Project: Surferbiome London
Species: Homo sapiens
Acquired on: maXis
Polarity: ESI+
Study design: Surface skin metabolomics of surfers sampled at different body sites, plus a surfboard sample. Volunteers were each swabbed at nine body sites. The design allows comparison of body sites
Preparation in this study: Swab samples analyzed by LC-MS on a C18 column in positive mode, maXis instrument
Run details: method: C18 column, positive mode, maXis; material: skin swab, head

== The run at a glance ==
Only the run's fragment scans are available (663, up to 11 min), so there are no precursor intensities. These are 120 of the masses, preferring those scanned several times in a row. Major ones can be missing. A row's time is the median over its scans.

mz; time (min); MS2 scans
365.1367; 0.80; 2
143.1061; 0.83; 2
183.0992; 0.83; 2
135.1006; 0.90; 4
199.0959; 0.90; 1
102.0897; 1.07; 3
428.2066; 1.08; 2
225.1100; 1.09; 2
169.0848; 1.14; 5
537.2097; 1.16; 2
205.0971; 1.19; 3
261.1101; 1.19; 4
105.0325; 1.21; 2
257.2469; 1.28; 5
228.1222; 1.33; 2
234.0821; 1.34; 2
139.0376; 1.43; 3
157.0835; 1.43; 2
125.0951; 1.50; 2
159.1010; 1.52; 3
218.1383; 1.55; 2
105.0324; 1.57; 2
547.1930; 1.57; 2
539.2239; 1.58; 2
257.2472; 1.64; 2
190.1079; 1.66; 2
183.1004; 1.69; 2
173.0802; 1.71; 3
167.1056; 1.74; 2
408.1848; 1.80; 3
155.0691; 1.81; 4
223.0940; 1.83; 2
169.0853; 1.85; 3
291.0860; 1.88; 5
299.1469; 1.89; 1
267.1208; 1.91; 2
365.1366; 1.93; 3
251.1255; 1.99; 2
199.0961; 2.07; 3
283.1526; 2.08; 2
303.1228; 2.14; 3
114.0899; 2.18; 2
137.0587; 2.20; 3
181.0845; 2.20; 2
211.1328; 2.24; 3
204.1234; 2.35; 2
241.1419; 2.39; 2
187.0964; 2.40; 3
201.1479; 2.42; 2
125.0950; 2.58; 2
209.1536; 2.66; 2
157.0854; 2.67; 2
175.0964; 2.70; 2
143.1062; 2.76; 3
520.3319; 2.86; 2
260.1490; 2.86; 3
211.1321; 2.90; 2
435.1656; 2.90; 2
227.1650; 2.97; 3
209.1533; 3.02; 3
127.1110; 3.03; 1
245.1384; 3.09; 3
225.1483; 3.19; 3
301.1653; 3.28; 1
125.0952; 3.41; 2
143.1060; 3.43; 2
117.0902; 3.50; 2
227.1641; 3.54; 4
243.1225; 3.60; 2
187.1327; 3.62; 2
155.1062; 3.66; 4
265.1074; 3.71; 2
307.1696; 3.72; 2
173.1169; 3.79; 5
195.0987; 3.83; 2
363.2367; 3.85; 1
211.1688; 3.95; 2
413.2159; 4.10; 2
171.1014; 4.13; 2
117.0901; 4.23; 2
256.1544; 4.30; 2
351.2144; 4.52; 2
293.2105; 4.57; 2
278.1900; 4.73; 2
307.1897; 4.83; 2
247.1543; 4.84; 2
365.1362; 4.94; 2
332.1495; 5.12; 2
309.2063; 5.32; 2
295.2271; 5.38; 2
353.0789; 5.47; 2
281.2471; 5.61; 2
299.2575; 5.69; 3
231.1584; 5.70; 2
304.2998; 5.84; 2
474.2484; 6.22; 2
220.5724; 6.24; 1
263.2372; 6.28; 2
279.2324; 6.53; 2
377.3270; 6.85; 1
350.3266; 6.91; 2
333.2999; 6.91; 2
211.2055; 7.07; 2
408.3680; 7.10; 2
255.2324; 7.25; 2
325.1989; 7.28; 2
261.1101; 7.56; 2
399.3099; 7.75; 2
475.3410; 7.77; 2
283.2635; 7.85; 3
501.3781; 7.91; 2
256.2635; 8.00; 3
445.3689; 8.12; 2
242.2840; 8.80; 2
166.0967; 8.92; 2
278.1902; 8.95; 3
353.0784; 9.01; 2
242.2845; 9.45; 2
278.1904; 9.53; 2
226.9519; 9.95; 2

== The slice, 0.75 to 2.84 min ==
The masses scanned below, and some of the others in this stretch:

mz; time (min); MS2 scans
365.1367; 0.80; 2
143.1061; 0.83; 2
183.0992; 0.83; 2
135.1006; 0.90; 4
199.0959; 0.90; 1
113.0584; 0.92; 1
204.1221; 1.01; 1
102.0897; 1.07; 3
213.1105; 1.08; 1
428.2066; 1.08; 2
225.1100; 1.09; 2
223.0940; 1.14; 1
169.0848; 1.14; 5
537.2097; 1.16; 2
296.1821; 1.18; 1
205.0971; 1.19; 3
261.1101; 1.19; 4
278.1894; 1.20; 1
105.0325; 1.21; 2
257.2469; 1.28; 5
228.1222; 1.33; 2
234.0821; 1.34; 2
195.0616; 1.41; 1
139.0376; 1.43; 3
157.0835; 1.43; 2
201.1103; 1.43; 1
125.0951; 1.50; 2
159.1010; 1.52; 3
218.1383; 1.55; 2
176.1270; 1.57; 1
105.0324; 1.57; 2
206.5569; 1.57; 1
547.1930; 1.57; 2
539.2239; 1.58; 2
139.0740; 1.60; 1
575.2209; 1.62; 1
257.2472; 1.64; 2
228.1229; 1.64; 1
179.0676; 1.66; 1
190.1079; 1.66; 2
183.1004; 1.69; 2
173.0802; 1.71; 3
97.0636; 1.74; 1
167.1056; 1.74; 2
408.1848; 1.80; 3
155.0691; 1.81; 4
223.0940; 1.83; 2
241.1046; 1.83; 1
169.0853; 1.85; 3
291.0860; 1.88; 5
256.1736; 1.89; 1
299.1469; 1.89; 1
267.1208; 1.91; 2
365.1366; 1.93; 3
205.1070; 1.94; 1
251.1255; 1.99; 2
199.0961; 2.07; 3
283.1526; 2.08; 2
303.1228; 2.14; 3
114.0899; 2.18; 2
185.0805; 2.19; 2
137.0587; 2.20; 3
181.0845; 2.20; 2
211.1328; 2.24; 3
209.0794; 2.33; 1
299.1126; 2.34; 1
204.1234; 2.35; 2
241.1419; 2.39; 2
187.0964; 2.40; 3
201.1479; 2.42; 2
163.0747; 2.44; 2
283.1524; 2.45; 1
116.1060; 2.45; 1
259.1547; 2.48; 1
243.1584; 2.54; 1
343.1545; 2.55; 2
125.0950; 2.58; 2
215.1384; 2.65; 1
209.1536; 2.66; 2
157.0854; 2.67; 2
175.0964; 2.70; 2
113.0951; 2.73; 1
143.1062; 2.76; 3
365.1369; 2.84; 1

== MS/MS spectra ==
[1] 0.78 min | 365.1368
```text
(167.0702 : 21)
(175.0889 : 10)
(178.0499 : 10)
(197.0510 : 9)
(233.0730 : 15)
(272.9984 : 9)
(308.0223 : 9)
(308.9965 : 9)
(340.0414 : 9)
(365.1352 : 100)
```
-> Ion formula probably C20H22NaO5+. Another ion of the same compound would help confirm this.

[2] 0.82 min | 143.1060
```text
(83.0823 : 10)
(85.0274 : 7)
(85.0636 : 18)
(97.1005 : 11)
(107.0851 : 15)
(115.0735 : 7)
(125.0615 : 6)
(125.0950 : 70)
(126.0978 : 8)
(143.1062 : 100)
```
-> Ion C8H15O2+, likely [M+H]+ of C8H14O2; structure open. This scan alone may not settle the call.
Peak formulas, by exact mass: 85.0274 = C4H5O2+ | 85.0636 = C5H9O+ | 97.1005 = C7H13+ | 107.0851 = C8H11+ | 125.0950 = C8H13O+ | 143.1062 = C8H15O2+ (precursor)
Possible structures for C8H14O2 [M+H]+ (probability): CCCC1CCCC(=O)O1 0.15 | gamma-Octanolactone, CCCCC1CCC(=O)O1 0.09 | 4,6-dimethyloxepan-2-one, CC1COC(=O)CC(C)C1 0.07 | something else 0.69

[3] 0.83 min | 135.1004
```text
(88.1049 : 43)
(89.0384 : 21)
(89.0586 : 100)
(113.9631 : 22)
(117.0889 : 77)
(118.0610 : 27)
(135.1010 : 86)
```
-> Ion C6H15O3+, likely [M+H]+ of C6H14O3; structure open.

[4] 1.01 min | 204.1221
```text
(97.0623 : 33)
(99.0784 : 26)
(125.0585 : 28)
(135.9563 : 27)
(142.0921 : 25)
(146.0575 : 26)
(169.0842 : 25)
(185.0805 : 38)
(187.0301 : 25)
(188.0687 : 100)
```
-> Ion formula probably C9H18NO4+. This scan alone may not settle the call. Much of the strong signal is not assigned to this ion.

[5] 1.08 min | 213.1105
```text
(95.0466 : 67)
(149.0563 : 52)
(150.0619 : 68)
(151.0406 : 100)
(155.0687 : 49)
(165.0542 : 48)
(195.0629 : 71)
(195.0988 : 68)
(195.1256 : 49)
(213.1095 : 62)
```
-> Ion formula probably C9H18NaO4+. The call may need more than this one scan. Much of the strong signal is not assigned to this ion.

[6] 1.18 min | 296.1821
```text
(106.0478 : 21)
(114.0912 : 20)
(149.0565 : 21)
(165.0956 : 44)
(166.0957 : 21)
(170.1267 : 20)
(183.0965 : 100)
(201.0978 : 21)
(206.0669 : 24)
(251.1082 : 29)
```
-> Ion formula probably C14H27NNaO4+. This scan alone may not settle the call. Much of the strong signal is not assigned to this ion.

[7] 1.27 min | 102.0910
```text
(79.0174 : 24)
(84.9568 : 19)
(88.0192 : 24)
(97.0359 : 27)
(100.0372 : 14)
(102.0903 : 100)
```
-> Ion formula probably C5H12NO+. This scan alone may not settle the call. Much of the strong signal is not assigned to this ion.

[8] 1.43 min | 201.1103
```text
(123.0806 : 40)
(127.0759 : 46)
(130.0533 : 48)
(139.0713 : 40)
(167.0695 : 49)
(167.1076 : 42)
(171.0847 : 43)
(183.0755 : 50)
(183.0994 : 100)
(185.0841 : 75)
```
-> Ion formula probably C6H13N6O2+. Another ion of the same compound would help confirm this. Much of the strong signal is not assigned to this ion.

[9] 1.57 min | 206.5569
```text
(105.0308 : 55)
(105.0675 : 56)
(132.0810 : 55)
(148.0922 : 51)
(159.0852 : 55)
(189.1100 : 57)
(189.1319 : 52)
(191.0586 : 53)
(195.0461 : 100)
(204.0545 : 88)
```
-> No confident formula. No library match.

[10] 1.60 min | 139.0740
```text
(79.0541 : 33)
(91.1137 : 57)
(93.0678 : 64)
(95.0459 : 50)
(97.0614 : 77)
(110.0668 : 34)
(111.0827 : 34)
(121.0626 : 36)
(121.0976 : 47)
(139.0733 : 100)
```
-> Losses from the precursor: H2O to 121.0626, CH2O2 to 93.0678. By mass alone: 79.0541 C6H7+. No confident formula. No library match.

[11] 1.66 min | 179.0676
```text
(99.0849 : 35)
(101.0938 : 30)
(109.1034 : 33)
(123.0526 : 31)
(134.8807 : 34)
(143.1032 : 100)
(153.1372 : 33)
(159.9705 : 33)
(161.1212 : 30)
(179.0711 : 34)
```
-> Ion formula probably C8H12NaO3+. Another ion of the same compound would help confirm this. Much of the strong signal is not assigned to this ion.

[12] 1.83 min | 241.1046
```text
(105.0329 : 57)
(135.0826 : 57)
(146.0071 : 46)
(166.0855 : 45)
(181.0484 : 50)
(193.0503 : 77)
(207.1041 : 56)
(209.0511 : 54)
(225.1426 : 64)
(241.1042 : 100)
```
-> Ion formula probably C10H18NaO5+. Another ion of the same compound would help confirm this. Much of the strong signal is not assigned to this ion.

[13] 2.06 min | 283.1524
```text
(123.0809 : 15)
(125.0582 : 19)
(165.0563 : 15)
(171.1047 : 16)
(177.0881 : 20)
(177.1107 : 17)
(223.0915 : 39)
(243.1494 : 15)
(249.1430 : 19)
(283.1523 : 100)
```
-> Ion formula probably C13H24NaO5+. The call may need more than this one scan. Much of the strong signal is not assigned to this ion.

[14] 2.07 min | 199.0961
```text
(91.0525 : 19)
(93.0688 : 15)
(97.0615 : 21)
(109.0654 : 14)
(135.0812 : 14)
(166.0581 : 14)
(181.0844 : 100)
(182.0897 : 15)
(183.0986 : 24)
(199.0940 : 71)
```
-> Losses from the precursor: H2O to 181.0844. Ranked ion formulas (unconfirmed): C10H15O4+ 0.79. The first would be C10H14O4 as [M+H]+. Assuming C10H15O4+: peaks explained: 181.0844 C10H13O3+, 93.0688 C7H9+. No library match.

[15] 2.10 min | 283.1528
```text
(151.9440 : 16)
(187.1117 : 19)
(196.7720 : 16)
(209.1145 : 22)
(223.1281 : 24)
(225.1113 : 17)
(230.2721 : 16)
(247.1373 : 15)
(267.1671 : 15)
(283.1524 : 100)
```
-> Ion formula probably C15H23O5+. This scan alone may not settle the call. Much of the strong signal is not assigned to this ion.

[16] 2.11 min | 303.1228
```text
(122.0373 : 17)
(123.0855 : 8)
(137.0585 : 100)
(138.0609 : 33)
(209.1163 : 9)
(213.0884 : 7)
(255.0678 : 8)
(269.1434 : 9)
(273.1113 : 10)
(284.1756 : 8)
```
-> Ion formula probably C17H19O5+.
Peak formulas, by exact mass: 137.0585 = C8H9O2+ | 273.1113 = C16H17O4+

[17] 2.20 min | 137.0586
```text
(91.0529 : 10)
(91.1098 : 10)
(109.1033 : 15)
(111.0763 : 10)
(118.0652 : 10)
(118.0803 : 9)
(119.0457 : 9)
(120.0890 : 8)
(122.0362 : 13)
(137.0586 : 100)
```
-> Losses from the precursor: CH2O2 to 91.0529. No confident formula. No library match.

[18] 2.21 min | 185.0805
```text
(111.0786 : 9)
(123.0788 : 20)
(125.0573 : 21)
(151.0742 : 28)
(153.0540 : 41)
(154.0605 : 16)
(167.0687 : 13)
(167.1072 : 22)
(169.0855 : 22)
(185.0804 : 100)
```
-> Ion formula C9H13O4+; adduct and structure open.

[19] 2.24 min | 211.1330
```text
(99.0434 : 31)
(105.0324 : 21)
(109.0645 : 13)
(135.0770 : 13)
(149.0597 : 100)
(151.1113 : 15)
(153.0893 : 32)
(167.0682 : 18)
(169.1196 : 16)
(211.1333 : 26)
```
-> Ion C12H19O3+, likely [M+H]+ of C12H18O3; structure open.
Peak formulas, by exact mass: 99.0434 = C5H7O2+ | 105.0324 = C7H5O+ | 109.0645 = C7H9O+ | 149.0597 = C9H9O2+ | 151.1113 = C10H15O+ | 211.1333 = C12H19O3+ (precursor)
Possible structures for C12H18O3 [M+H]+ (probability): CC(=O)C=CC1C2(C)CC(O)CC1(C)O2 0.10 | something else 0.90

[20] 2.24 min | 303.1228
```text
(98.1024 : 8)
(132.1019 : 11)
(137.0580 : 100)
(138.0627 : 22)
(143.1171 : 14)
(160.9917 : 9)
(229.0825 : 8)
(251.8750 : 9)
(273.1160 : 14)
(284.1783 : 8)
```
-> Ion formula probably C17H19O5+. Much of the strong signal is not assigned to this ion.

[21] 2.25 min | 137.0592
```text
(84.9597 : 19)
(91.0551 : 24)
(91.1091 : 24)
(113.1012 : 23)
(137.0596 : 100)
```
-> Ion formula probably C8H9O2+. May be an in-source fragment.

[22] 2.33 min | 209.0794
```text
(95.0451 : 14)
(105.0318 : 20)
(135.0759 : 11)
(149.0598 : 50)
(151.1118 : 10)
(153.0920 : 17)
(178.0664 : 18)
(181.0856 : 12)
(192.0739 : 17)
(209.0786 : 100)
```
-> Ion formula probably C9H14NaO4+. This scan alone may not settle the call.

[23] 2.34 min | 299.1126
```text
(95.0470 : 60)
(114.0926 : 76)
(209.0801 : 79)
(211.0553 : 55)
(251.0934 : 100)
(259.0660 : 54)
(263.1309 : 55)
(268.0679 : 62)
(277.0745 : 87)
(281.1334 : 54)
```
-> Losses from the precursor: CH5N to 268.0679. No confident formula. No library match.

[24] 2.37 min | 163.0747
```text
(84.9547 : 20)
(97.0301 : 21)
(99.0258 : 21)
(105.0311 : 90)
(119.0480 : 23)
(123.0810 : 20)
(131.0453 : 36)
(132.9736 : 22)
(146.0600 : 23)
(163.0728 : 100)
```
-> No confident formula. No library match.

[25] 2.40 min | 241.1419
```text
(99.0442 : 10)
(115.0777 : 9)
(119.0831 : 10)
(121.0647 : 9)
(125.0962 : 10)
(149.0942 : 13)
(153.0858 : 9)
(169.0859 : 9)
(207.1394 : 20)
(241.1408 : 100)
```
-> Ion formula probably C11H22NaO4+. Another ion of the same compound would help confirm this.

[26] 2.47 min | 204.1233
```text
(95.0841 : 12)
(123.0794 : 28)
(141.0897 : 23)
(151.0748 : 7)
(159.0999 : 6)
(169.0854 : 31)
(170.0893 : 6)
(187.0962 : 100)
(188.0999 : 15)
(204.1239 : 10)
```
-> Ion formula C9H18NO4+; adduct and structure open.
Peak formulas, by exact mass: 123.0794 = C8H11O+ | 141.0897 = C8H13O2+ | 151.0748 = C9H11O2+ | 159.0999 = C8H15O3+ | 169.0854 = C9H13O3+ | 187.0962 = C9H15O4+ | 204.1239 = C9H18NO4+ (precursor)

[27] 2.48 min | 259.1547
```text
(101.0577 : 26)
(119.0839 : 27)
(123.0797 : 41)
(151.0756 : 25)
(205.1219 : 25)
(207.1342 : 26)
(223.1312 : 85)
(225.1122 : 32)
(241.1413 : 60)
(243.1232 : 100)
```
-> Ion formula probably C13H23O5+.
Peak formulas, by exact mass: 123.0797 = C8H11O+ | 205.1219 = C13H17O2+ | 223.1312 = C13H19O3+ | 225.1122 = C12H17O4+ | 241.1413 = C13H21O4+ | 243.1232 = C12H19O5+
Possible structures for C13H22O5 [M+H]+ (probability): 7,9-dihydroxy-3-methyl-8-oxo-dodecan-4-olide, CCCC(O)C(=O)C(O)CCC1OC(=O)CC1C 0.10 | something else 0.90

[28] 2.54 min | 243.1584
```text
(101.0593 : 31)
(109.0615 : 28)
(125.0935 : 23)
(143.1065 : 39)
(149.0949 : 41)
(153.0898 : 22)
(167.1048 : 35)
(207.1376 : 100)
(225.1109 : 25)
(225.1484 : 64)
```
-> Ion C13H23O4+, likely [M+H]+ of C13H22O4; structure open.
Peak formulas, by exact mass: 101.0593 = C5H9O2+ | 143.1065 = C8H15O2+ | 149.0949 = C10H13O+ | 153.0898 = C9H13O2+ | 207.1376 = C13H19O2+ | 225.1484 = C13H21O3+

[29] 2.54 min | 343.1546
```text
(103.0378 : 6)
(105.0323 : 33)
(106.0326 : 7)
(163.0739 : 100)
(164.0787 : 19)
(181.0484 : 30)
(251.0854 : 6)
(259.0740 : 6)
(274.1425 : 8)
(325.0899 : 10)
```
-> Tentatively Di(propylene glycol) dibenzoate, CC(COCC(C)OC(=O)c1ccccc1)OC(=O)c1ccccc1 or a related isomer (C20H22O5, [M+H]+).
Peak formulas, by exact mass: 103.0378 = C4H7O3+ | 105.0323 = C7H5O+ | 163.0739 = C10H11O2+ | 181.0484 = C9H9O4+ | 259.0740 = C18H11O2+
Possible structures for C20H22O5 [M+H]+ (probability): Di(propylene glycol) dibenzoate, CC(COCC(C)OC(=O)c1ccccc1)OC(=O)c1ccccc1 0.40 | 3-(3-benzoyloxypropoxy)propyl benzoate, O=C(OCCCOCCCOC(=O)c1ccccc1)c1ccccc1 0.06 | 2-(2-benzoyloxypropoxy)propyl benzoate, CC(COC(=O)c1ccccc1)OCC(C)OC(=O)c1ccccc1 0.06 | something else 0.48

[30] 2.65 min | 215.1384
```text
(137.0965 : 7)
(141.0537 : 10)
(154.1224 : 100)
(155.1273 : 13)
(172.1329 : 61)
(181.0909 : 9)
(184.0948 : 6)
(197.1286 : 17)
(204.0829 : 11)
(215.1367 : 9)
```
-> Ion formula probably C10H19N2O3+.
Peak formulas, by exact mass: 137.0965 = C9H13O+ | 141.0537 = C7H9O3+ | 154.1224 = C9H16NO+ | 172.1329 = C9H18NO2+ | 197.1286 = C10H17N2O2+ | 215.1367 = C10H19N2O3+ (precursor)

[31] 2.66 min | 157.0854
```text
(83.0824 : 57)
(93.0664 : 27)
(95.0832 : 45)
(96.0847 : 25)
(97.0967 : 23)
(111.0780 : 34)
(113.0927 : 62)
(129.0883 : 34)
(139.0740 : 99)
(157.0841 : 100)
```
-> Ion formula probably C8H13O3+. This scan alone may not settle the call.

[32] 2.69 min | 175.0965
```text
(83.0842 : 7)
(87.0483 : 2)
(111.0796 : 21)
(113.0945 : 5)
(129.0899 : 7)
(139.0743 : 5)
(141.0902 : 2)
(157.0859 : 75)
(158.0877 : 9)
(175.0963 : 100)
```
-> Tentative: Suberic acid (C8H14O4, [M+H]+), O=C(O)CCCCCCC(=O)O, or a close isomer. Lipid shorthand: FA 8:1;O2.
Peak formulas, by exact mass: 83.0842 = C6H11+ | 111.0796 = C7H11O+ | 139.0743 = C8H11O2+ | 157.0859 = C8H13O3+ | 175.0963 = C8H15O4+ (precursor)

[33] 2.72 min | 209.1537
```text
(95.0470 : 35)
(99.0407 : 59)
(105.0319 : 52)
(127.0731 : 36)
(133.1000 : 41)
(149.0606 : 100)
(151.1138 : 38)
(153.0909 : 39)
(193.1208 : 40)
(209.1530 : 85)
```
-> Ion formula C13H21O2+; adduct and structure open. Much of the strong signal is not assigned to this ion.

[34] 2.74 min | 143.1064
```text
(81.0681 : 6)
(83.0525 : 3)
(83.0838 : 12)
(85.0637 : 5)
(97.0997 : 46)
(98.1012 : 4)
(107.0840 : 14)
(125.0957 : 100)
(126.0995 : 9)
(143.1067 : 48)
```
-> Ion C8H15O2+, likely [M+H]+ of C8H14O2; structure open. This scan alone may not settle the call.
Peak formulas, by exact mass: 85.0637 = C5H9O+ | 125.0957 = C8H13O+ | 143.1067 = C8H15O2+ (precursor)
Possible structures for C8H14O2 [M+H]+ (probability): gamma-Octanolactone, CCCCC1CCC(=O)O1 0.09 | 3,6-Octanedione, CCC(=O)CCC(=O)CC 0.04 | 6-methylheptane-2,5-dione, CC(=O)CCC(=O)C(C)C 0.03 | 3-methylheptane-2,6-dione, CC(=O)CCC(C)C(C)=O 0.03 | 2,5-Octanedione, CCCC(=O)CCC(C)=O 0.03 | something else 0.78

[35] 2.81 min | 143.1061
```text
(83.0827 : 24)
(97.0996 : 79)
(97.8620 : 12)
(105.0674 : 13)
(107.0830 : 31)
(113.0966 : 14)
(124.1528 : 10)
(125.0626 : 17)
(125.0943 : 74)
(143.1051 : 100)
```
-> Ion formula C8H15O2+; adduct and structure open. This scan alone may not settle the call.

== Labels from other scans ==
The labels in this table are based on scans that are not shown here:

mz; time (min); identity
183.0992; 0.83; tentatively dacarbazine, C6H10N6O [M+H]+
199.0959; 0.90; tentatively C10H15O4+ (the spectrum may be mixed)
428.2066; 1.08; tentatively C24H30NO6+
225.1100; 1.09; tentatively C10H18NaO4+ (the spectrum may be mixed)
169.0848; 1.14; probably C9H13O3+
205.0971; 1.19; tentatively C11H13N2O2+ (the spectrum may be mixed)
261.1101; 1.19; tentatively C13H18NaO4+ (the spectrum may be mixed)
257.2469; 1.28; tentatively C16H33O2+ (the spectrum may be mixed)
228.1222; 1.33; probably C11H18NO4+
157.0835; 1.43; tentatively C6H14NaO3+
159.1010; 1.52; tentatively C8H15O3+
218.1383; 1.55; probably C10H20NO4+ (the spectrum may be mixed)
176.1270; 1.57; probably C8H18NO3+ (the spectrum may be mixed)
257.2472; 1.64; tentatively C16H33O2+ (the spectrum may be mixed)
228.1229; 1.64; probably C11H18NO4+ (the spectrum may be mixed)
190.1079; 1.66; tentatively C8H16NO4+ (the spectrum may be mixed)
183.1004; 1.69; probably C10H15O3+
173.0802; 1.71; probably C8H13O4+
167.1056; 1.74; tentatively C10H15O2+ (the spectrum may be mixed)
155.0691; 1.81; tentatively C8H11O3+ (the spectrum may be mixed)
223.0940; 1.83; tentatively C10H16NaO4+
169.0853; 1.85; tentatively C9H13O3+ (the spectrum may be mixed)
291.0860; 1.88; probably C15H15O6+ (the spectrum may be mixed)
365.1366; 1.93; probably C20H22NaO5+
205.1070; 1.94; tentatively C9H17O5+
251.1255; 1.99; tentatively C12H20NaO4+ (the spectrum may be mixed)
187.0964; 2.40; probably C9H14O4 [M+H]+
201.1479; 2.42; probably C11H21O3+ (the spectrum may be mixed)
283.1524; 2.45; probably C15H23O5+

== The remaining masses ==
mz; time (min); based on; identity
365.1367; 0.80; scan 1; tentatively C20H22NaO5+
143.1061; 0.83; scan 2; probably C8H14O2 [M+H]+
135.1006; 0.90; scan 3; probably C6H14O3 [M+H]+
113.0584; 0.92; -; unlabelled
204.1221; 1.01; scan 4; tentatively C9H18NO4+ (the spectrum may be mixed)
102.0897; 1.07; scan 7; tentatively C5H12NO+ (the spectrum may be mixed)
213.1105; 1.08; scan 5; tentatively C9H18NaO4+ (the spectrum may be mixed)
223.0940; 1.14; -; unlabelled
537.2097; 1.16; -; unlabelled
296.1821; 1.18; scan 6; tentatively C14H27NNaO4+ (the spectrum may be mixed)
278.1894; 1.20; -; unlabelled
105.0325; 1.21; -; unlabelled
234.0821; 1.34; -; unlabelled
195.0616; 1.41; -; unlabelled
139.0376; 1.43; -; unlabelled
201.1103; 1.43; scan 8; tentatively C6H13N6O2+ (the spectrum may be mixed)
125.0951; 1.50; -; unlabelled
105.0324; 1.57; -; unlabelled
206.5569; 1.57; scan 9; unlabelled
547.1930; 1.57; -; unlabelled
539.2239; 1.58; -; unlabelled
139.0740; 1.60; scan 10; unlabelled
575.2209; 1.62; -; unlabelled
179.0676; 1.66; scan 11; tentatively C8H12NaO3+ (the spectrum may be mixed)
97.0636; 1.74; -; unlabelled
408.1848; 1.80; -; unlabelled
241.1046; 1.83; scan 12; tentatively C10H18NaO5+ (the spectrum may be mixed)
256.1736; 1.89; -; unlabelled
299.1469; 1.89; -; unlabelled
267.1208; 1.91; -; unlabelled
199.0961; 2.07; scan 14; unlabelled
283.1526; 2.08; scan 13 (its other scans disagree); tentatively C13H24NaO5+ (the spectrum may be mixed)
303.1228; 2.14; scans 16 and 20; tentatively C17H19O5+
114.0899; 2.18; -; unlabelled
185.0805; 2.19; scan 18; probably C9H13O4+
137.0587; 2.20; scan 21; tentatively C8H9O2+
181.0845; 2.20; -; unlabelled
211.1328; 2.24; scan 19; probably C12H18O3 [M+H]+
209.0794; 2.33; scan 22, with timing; probably [M+Na]+ of the molecule that gives 187.0964 (C9H14O4)
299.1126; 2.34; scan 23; unlabelled
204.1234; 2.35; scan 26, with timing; probably [M+NH4]+ of the molecule that gives 187.0964 (C9H14O4)
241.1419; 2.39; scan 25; tentatively C11H22NaO4+
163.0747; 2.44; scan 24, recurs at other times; unlabelled (perhaps background, or a peak's tail)
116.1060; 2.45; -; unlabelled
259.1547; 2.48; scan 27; tentatively C13H23O5+
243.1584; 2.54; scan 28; probably C13H22O4 [M+H]+
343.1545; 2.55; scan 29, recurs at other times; tentatively Di(propylene glycol) dibenzoate or an isomer, C20H22O5 [M+H]+, usually a lab contaminant (perhaps background, or a peak's tail)
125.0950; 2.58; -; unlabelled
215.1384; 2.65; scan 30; tentatively C10H19N2O3+
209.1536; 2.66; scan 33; probably C13H21O2+ (the spectrum may be mixed)
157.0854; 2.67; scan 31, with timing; probably [M+H-H2O]+ of the molecule that gives 175.0964 (tentatively Suberic acid or an isomer)
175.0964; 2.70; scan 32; tentatively Suberic acid or an isomer, C8H14O4 [M+H]+
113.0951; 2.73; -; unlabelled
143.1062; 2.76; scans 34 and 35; probably C8H14O2 [M+H]+
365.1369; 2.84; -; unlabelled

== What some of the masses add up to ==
- At 2.40 min, 3 masses probably come from one molecule, C9H14O4: 187.0964 [M+H]+, 209.0794 [M+Na]+ and 204.1234 [M+NH4]+.
- At 2.70 min, 2 masses probably come from one molecule, tentatively Suberic acid or an isomer (C8H14O4): 175.0964 [M+H]+ and 157.0854 [M+H-H2O]+.